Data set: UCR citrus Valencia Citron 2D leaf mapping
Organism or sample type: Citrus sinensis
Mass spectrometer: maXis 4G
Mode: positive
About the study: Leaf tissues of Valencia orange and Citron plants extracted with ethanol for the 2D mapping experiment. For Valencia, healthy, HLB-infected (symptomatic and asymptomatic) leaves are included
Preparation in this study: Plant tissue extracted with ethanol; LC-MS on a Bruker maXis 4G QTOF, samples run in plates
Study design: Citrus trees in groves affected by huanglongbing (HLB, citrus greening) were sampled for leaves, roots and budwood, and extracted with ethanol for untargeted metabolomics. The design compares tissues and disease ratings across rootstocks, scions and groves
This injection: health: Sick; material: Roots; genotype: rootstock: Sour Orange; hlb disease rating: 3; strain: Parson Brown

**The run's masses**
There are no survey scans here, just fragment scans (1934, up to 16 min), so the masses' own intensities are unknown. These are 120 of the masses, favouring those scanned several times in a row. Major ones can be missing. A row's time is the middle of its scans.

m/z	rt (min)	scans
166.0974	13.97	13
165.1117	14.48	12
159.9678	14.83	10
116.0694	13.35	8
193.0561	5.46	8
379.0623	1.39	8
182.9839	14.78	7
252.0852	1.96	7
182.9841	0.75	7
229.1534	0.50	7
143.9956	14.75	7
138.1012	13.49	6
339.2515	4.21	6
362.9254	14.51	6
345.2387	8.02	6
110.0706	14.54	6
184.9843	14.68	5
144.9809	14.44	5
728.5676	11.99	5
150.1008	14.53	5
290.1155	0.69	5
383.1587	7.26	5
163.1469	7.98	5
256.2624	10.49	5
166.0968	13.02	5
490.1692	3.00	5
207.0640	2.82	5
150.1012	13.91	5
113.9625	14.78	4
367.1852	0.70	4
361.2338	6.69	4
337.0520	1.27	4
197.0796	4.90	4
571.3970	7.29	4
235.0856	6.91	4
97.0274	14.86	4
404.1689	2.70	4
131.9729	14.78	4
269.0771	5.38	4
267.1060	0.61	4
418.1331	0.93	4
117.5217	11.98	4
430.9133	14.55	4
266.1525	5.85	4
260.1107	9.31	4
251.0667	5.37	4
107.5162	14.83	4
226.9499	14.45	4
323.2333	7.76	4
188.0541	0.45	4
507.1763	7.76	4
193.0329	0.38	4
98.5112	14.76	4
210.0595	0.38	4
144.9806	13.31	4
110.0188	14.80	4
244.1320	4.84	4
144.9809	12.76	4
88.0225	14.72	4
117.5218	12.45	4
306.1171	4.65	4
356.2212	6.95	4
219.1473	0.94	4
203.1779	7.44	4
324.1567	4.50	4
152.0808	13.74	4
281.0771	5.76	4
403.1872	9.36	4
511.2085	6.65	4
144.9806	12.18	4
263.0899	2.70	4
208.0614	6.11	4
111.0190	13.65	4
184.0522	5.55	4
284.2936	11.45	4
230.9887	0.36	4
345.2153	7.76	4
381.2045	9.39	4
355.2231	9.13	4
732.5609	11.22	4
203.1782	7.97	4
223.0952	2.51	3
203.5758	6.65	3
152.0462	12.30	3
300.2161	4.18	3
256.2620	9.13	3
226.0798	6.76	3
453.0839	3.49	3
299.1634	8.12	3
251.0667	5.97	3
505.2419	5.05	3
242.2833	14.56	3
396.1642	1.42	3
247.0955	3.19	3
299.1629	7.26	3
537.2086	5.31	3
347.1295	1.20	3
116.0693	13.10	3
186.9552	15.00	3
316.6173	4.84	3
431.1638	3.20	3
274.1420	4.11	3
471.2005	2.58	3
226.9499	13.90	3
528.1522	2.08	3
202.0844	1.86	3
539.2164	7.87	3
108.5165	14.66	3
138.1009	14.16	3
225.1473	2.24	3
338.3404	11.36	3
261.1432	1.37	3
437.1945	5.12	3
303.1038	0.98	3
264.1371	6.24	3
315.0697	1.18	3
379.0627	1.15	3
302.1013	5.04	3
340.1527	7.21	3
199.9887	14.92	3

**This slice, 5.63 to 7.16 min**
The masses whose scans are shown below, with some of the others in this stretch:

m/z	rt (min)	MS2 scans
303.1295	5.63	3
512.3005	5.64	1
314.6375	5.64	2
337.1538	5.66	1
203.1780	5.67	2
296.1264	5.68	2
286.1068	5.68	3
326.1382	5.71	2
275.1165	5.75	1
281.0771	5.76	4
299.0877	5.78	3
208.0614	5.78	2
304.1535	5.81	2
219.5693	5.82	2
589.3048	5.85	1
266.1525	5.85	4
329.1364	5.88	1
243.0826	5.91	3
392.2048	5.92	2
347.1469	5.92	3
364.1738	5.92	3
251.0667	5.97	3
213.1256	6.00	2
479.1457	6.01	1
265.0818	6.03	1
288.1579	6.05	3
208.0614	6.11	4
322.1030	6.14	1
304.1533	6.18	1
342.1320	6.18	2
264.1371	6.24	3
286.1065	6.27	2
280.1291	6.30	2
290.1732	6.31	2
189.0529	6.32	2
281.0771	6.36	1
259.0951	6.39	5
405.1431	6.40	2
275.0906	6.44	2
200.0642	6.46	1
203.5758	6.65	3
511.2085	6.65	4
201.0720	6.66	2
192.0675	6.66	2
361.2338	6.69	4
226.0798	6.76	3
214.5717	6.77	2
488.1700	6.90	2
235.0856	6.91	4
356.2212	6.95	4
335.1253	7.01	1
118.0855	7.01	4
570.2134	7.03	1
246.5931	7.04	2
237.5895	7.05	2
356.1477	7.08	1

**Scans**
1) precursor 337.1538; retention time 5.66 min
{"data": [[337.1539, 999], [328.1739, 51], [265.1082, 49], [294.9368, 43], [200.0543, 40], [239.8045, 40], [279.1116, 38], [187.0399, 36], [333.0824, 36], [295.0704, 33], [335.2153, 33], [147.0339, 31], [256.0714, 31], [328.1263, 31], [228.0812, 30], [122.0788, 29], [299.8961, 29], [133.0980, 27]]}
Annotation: Best ion formula, uncertain: C20H21N2O3+. Another ion of the same compound would help confirm this.

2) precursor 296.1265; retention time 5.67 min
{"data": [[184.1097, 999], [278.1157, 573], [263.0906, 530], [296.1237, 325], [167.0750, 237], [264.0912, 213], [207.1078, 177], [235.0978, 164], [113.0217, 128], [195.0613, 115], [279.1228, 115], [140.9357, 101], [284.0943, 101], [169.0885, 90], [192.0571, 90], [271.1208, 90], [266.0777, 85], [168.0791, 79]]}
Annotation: Ion C18H18NO3+, likely [M+H]+ of C18H17NO3; structure open.
Assigned peaks:
- 296.1237: C18H18NO3+ (precursor)
- 279.1228: C18H17NO2+•
- 278.1157: C18H16NO2+ loss of H2O
- 266.0777: C16H12NO3+ loss of C2H6
- 263.0906: C17H13NO2+•
- 235.0978: C16H13NO+•
- 184.1097: C13H14N+
- 113.0217: C5H5O3+

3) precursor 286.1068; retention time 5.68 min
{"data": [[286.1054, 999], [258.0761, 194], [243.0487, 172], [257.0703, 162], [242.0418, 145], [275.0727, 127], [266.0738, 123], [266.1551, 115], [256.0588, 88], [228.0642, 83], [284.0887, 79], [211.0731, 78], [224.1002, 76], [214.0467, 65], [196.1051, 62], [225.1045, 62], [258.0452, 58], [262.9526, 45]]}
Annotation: Best ion formula, uncertain: C16H16NO4+.

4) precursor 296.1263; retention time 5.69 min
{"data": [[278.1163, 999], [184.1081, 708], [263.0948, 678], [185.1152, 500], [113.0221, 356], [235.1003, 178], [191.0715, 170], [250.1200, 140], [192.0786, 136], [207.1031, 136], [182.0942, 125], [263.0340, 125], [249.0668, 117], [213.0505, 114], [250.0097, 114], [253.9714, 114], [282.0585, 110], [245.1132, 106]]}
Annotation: Ion C18H18NO3+, likely [M+H]+ of C18H17NO3; structure open.

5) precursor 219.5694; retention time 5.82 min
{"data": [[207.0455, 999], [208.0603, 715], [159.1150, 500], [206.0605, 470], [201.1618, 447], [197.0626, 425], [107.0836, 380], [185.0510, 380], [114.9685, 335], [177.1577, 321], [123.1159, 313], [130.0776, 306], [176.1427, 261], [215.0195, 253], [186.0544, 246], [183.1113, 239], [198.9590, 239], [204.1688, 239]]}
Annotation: Unassigned.

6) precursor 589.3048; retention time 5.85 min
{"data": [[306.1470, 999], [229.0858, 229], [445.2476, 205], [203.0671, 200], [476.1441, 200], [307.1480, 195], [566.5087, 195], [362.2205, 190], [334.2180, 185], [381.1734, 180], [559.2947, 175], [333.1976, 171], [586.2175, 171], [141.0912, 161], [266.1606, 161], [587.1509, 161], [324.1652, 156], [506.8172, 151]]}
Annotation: Precursor loses CH2O to 559.2947. Fragments with one fitting formula: 141.0912 C8H13O2+.

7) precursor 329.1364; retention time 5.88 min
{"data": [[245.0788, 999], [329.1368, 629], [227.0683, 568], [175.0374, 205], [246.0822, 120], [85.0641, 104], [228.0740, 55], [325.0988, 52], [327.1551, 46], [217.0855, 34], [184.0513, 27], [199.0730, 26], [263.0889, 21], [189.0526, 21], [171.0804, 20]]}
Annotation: The ion is C19H21O5+.
Assigned peaks:
- 329.1368: C19H21O5+ (precursor)
- 245.0788: C14H13O4+ loss of C5H8O
- 227.0683: C14H11O3+
- 175.0374: C10H7O3+
- 85.0641: C5H9O+

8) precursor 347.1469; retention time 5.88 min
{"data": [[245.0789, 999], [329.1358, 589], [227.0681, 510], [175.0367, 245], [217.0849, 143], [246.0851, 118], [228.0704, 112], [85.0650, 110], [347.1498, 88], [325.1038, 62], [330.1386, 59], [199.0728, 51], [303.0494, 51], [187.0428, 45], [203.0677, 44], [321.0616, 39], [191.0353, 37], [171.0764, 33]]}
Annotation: Ion C19H23O6+, likely [M+H]+ of C19H22O6; structure open.
Assigned peaks:
- 347.1498: C19H23O6+ (precursor)
- 329.1358: C19H21O5+ loss of H2O
- 245.0789: C14H13O4+
- 227.0681: C14H11O3+
- 217.0849: C13H13O3+
- 203.0677: C12H11O3+
- 199.0728: C13H11O2+
- 175.0367: C10H7O3+
- 85.0650: C5H9O+
Candidates for C19H22O6 [M+H]+, with the chance of each:
- CC(C)CC(=O)OC1C(O)c2c(ccc3ccc(=O)oc23)OC1(C)C (0.47)
- CCC(C)C(=O)OC1C(O)c2c(ccc3ccc(=O)oc23)OC1(C)C (0.08)
- CC(C)CC(=O)OC1c2c(ccc3ccc(=O)oc23)OC(C)(C)C1O (0.03)
- something else (0.42)

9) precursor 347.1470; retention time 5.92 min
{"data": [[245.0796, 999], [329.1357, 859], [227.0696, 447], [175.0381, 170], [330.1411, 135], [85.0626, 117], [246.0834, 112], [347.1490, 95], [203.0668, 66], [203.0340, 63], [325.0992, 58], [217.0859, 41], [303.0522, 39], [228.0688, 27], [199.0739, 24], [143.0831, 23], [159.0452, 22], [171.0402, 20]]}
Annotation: Ion C19H23O6+, likely [M+H]+ of C19H22O6; structure open.
Assigned peaks:
- 347.1490: C19H23O6+ (precursor)
- 329.1357: C19H21O5+ loss of H2O
- 245.0796: C14H13O4+
- 227.0696: C14H11O3+
- 217.0859: C13H13O3+
- 203.0340: C11H7O4+
- 175.0381: C10H7O3+
Candidates for C19H22O6 [M+H]+, with the chance of each:
- CC(C)CC(=O)OC1C(O)c2c(ccc3ccc(=O)oc23)OC1(C)C (0.47)
- CCC(C)C(=O)OC1C(O)c2c(ccc3ccc(=O)oc23)OC1(C)C (0.08)
- CC(C)CC(=O)OC1c2c(ccc3ccc(=O)oc23)OC(C)(C)C1O (0.03)
- something else (0.42)

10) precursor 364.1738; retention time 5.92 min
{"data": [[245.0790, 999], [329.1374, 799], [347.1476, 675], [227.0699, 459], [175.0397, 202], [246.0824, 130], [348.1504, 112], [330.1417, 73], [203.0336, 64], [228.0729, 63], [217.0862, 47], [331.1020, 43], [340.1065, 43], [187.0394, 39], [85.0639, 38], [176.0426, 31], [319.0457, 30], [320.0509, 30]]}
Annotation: Appears at about the same time as scan 8, and together they fit one molecule, C19H22O6, as [M+H]+ there and [M+NH4]+ here. So this ion is probably C19H26NO6+.
Assigned peaks:
- 347.1476: C19H23O6+ loss of NH3
- 329.1374: C19H21O5+ loss of H2O + NH3
- 245.0790: C14H13O4+
- 203.0336: C11H7O4+

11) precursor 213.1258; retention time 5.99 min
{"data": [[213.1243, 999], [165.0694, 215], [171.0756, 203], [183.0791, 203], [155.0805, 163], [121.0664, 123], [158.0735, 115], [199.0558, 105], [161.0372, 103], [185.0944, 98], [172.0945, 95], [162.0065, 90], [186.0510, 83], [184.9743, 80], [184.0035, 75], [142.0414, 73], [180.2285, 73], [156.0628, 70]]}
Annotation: Best ion formula, uncertain: C15H17O+.

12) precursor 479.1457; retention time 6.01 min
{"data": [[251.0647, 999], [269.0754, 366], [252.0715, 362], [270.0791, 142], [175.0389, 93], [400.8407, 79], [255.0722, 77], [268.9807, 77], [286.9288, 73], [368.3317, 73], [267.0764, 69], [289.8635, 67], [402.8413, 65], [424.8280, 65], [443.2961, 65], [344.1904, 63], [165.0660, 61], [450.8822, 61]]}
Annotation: The ion is C28H24NaO6+. A better scan would help confirm this.
Assigned peaks:
- 269.0754: C14H14NaO4+
- 267.0764: C18H12NaO+
- 251.0647: C14H12NaO3+
- 175.0389: C10H7O3+

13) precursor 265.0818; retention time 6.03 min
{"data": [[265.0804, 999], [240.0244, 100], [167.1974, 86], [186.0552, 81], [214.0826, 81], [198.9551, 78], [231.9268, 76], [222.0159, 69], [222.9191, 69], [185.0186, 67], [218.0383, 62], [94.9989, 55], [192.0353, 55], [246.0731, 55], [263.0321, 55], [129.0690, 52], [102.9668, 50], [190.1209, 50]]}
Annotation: The ion is C15H14NaO3+. Another ion of the same compound would help confirm this.

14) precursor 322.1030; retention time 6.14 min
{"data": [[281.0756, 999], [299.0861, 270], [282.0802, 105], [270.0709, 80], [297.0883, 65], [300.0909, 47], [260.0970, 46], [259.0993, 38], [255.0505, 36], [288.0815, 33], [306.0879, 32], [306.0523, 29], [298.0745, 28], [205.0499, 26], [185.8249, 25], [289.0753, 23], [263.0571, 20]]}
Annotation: Candidate ion formulas, none certain: C17H15F3NO2+, score 0.35.

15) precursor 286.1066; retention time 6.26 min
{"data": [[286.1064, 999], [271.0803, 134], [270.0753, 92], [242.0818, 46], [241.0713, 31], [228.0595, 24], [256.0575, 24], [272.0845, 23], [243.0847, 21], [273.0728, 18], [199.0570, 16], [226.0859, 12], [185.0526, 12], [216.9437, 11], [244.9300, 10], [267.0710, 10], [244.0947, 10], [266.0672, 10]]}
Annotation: Ion C16H16NO4+, likely [M+H]+ of C16H15NO4; structure open. A better scan would help confirm this.
Assigned peaks:
- 286.1064: C16H16NO4+ (precursor)
- 271.0803: C15H13NO4+•
- 270.0753: C15H12NO4+ loss of CH4
- 256.0575: C14H10NO4+ loss of C2H6
- 244.0947: C14H14NO3+ loss of C2H2O
- 241.0713: C14H11NO3+•
- 226.0859: C14H12NO2+ loss of C2H4O2
Candidates for C16H15NO4 [M+H]+, with the chance of each:
- 1,2-dimethoxy-4,7-dimethylphenoxazin-3-one, COc1c2nc3ccc(C)cc3oc-2c(C)c(=O)c1OC (0.08)
- 1,2-dimethoxy-4,8-dimethylphenoxazin-3-one, COc1c2nc3cc(C)ccc3oc-2c(C)c(=O)c1OC (0.04)
- 7,8-dimethoxy-1,2-dimethylchromeno[3,4-c]pyridin-5-one, COc1ccc2c(oc(=O)c3cnc(C)c(C)c32)c1OC (0.03)
- something else (0.85)

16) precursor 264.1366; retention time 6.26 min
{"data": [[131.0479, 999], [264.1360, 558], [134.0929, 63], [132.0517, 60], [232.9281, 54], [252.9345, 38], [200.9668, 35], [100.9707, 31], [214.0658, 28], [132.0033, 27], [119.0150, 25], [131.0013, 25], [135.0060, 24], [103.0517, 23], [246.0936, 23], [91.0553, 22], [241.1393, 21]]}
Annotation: Candidate ion formulas, none certain: C10H22N3O3S+, score 0.10; C18H18NO+, score 0.08.

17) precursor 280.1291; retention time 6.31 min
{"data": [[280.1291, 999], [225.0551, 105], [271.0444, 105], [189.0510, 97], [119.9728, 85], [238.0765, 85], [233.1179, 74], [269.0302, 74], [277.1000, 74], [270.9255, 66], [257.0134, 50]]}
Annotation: Best ion formula, uncertain: C16H19NNaO2+. Another ion of the same compound would help confirm this.

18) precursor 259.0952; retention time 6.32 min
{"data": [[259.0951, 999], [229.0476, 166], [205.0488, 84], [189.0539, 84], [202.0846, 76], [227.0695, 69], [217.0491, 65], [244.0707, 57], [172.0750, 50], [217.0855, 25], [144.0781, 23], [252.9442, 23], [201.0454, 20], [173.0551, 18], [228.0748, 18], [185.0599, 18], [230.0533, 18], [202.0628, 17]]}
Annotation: Ion C15H15O4+, likely [M+H]+ of C15H14O4; structure open.
Assigned peaks:
- 259.0951: C15H15O4+ (precursor)
- 244.0707: C14H12O4+•
- 229.0476: C13H9O4+ loss of C2H6
- 227.0695: C14H11O3+ loss of CH4O
- 217.0855: C13H13O3+ loss of C2H2O
- 217.0491: C12H9O4+ loss of C3H6
- 205.0488: C11H9O4+ loss of C4H6
- 189.0539: C11H9O3+ loss of C4H6O
- 185.0599: C12H9O2+ loss of C3H6O2
Candidates for C15H14O4 [M+H]+, with the chance of each:
- Xanthoxyletin, COc1c2c(cc3oc(=O)ccc13)OC(C)(C)C=C2 (0.06)
- 5-Methoxyseselin, COc1cc2c(c3oc(=O)ccc13)C=CC(C)(C)O2 (0.04)
- something else (0.90)

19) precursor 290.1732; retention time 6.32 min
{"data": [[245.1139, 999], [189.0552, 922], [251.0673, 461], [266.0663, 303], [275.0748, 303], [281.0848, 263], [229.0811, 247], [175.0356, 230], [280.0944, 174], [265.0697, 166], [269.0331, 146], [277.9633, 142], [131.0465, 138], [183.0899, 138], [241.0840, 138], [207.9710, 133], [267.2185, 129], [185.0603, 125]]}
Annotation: Best ion formula, uncertain: C17H24NO3+. Some main peaks are unassigned, so the spectrum may be mixed.

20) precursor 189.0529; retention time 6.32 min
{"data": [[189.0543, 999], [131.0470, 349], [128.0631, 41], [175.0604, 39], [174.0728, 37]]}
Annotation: The ion is C11H9O3+. A better scan would help confirm this.
Assigned peaks:
- 189.0543: C11H9O3+ (precursor)
- 131.0470: C9H7O+ loss of C2H2O2
Candidates for C11H10O4 [M+H-H2O]+, with the chance of each:
- 8-(hydroxymethyl)-7-methoxy-2H-chromen-2-one, COc1ccc2ccc(=O)oc2c1CO (0.10)
- something else (0.90)

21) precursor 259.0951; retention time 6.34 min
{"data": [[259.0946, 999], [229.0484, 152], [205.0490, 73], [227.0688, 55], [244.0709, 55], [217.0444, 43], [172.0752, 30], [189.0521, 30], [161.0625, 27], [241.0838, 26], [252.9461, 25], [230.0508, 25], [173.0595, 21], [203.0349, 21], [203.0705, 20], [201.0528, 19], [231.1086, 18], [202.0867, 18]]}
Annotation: Ion C15H15O4+, likely [M+H]+ of C15H14O4; structure open.
Assigned peaks:
- 259.0946: C15H15O4+ (precursor)
- 244.0709: C14H12O4+•
- 241.0838: C15H13O3+ loss of H2O
- 229.0484: C13H9O4+ loss of C2H6
- 227.0688: C14H11O3+ loss of CH4O
- 205.0490: C11H9O4+ loss of C4H6
- 203.0705: C12H11O3+ loss of C3H4O
- 201.0528: C12H9O3+ loss of C3H6O
- 189.0521: C11H9O3+ loss of C4H6O
- 173.0595: C11H9O2+ loss of C4H6O2
Candidates for C15H14O4 [M+H]+, with the chance of each:
- Xanthoxyletin, COc1c2c(cc3oc(=O)ccc13)OC(C)(C)C=C2 (0.24)
- 5-Methoxyseselin, COc1cc2c(c3oc(=O)ccc13)C=CC(C)(C)O2 (0.07)
- something else (0.69)

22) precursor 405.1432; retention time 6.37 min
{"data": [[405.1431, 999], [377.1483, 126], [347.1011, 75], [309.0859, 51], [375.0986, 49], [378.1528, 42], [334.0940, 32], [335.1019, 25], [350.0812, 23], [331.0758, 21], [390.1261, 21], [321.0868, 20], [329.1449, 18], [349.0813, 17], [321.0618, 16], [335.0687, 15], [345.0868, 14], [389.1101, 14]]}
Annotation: Precursor loses CO to 377.1483, C4H8 to 349.0813. Candidate ion formulas, none certain: C23H21N2O5+, score 0.15.

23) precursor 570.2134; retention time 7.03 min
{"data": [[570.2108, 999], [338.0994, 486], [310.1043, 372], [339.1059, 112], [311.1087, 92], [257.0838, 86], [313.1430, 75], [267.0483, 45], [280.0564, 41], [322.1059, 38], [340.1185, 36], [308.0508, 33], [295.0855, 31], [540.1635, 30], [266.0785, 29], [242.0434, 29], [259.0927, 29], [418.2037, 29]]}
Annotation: Candidate ion formulas, none certain: C30H36NO8S+, score 0.09.

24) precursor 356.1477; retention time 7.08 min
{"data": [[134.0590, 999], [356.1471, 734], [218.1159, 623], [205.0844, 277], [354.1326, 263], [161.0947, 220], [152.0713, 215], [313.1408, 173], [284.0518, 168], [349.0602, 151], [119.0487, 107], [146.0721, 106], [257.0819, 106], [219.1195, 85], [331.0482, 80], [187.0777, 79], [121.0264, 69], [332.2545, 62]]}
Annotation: Ion C20H22NO5+, likely [M+H]+ of C20H21NO5; structure open.
Assigned peaks:
- 356.1471: C20H22NO5+ (precursor)
- 313.1408: C19H21O4+ loss of HNCO
- 284.0518: C15H10NO5+ loss of C5H12
- 257.0819: C18H11NO+•
- 218.1159: C13H16NO2+
- 205.0844: C12H13O3+
- 161.0947: C11H13O+
- 146.0721: C10H10O+•
- 134.0590: C8H8NO+
- 121.0264: C7H5O2+
- 119.0487: C8H7O+

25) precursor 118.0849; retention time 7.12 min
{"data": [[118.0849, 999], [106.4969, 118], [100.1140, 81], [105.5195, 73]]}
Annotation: Best ion formula, uncertain: C5H12NO2+. A better scan would help confirm this.

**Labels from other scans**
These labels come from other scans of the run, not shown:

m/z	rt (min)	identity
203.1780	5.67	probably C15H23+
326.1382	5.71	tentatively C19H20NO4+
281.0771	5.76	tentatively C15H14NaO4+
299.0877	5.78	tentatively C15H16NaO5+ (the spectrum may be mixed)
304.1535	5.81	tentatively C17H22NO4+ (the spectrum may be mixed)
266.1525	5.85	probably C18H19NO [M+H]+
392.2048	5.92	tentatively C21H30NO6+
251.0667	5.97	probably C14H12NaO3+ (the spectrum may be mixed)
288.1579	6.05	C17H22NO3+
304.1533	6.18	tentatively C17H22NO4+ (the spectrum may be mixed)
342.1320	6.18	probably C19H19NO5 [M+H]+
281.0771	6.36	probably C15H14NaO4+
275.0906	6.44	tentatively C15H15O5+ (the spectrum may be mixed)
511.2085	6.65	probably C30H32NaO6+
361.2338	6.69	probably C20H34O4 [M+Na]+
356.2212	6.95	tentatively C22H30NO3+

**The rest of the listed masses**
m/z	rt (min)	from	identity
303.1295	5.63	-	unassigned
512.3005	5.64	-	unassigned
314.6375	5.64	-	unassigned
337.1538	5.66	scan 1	tentatively C20H21N2O3+
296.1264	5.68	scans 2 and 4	probably C18H17NO3 [M+H]+
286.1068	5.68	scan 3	tentatively C16H16NO4+
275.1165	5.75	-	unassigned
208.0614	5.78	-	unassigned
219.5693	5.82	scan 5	unassigned
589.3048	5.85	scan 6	unassigned
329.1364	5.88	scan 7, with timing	probably [M+H-H2O]+ of the molecule that gives 347.1469 (C19H22O6)
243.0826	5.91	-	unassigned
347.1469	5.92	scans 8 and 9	probably C19H22O6 [M+H]+
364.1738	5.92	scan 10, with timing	probably [M+NH4]+ of the molecule that gives 347.1469 (C19H22O6)
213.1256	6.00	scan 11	tentatively C15H17O+
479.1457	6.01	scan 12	probably C28H24NaO6+
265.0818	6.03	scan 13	probably C15H14NaO3+
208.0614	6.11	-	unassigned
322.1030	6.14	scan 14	unassigned
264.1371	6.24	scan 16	unassigned
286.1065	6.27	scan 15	probably C16H15NO4 [M+H]+
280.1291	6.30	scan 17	tentatively C16H19NNaO2+
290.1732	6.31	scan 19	tentatively C17H24NO3+ (the spectrum may be mixed)
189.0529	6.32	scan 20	probably C11H9O3+
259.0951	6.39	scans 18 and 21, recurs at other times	probably C15H14O4 [M+H]+ (perhaps background, or a peak's tail)
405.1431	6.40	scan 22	unassigned
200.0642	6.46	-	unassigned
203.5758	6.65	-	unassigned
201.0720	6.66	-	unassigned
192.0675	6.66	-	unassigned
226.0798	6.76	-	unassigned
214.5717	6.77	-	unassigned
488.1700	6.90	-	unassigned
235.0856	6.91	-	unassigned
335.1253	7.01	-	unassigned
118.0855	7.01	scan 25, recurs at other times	tentatively C5H12NO2+ (perhaps background, or a peak's tail)
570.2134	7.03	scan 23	unassigned
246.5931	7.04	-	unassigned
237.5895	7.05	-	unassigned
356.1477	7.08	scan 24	probably C20H21NO5 [M+H]+

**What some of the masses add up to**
- At 5.92 min, 3 masses probably come from one molecule, C19H22O6: 347.1469 [M+H]+, 364.1738 [M+NH4]+ and 329.1364 [M+H-H2O]+.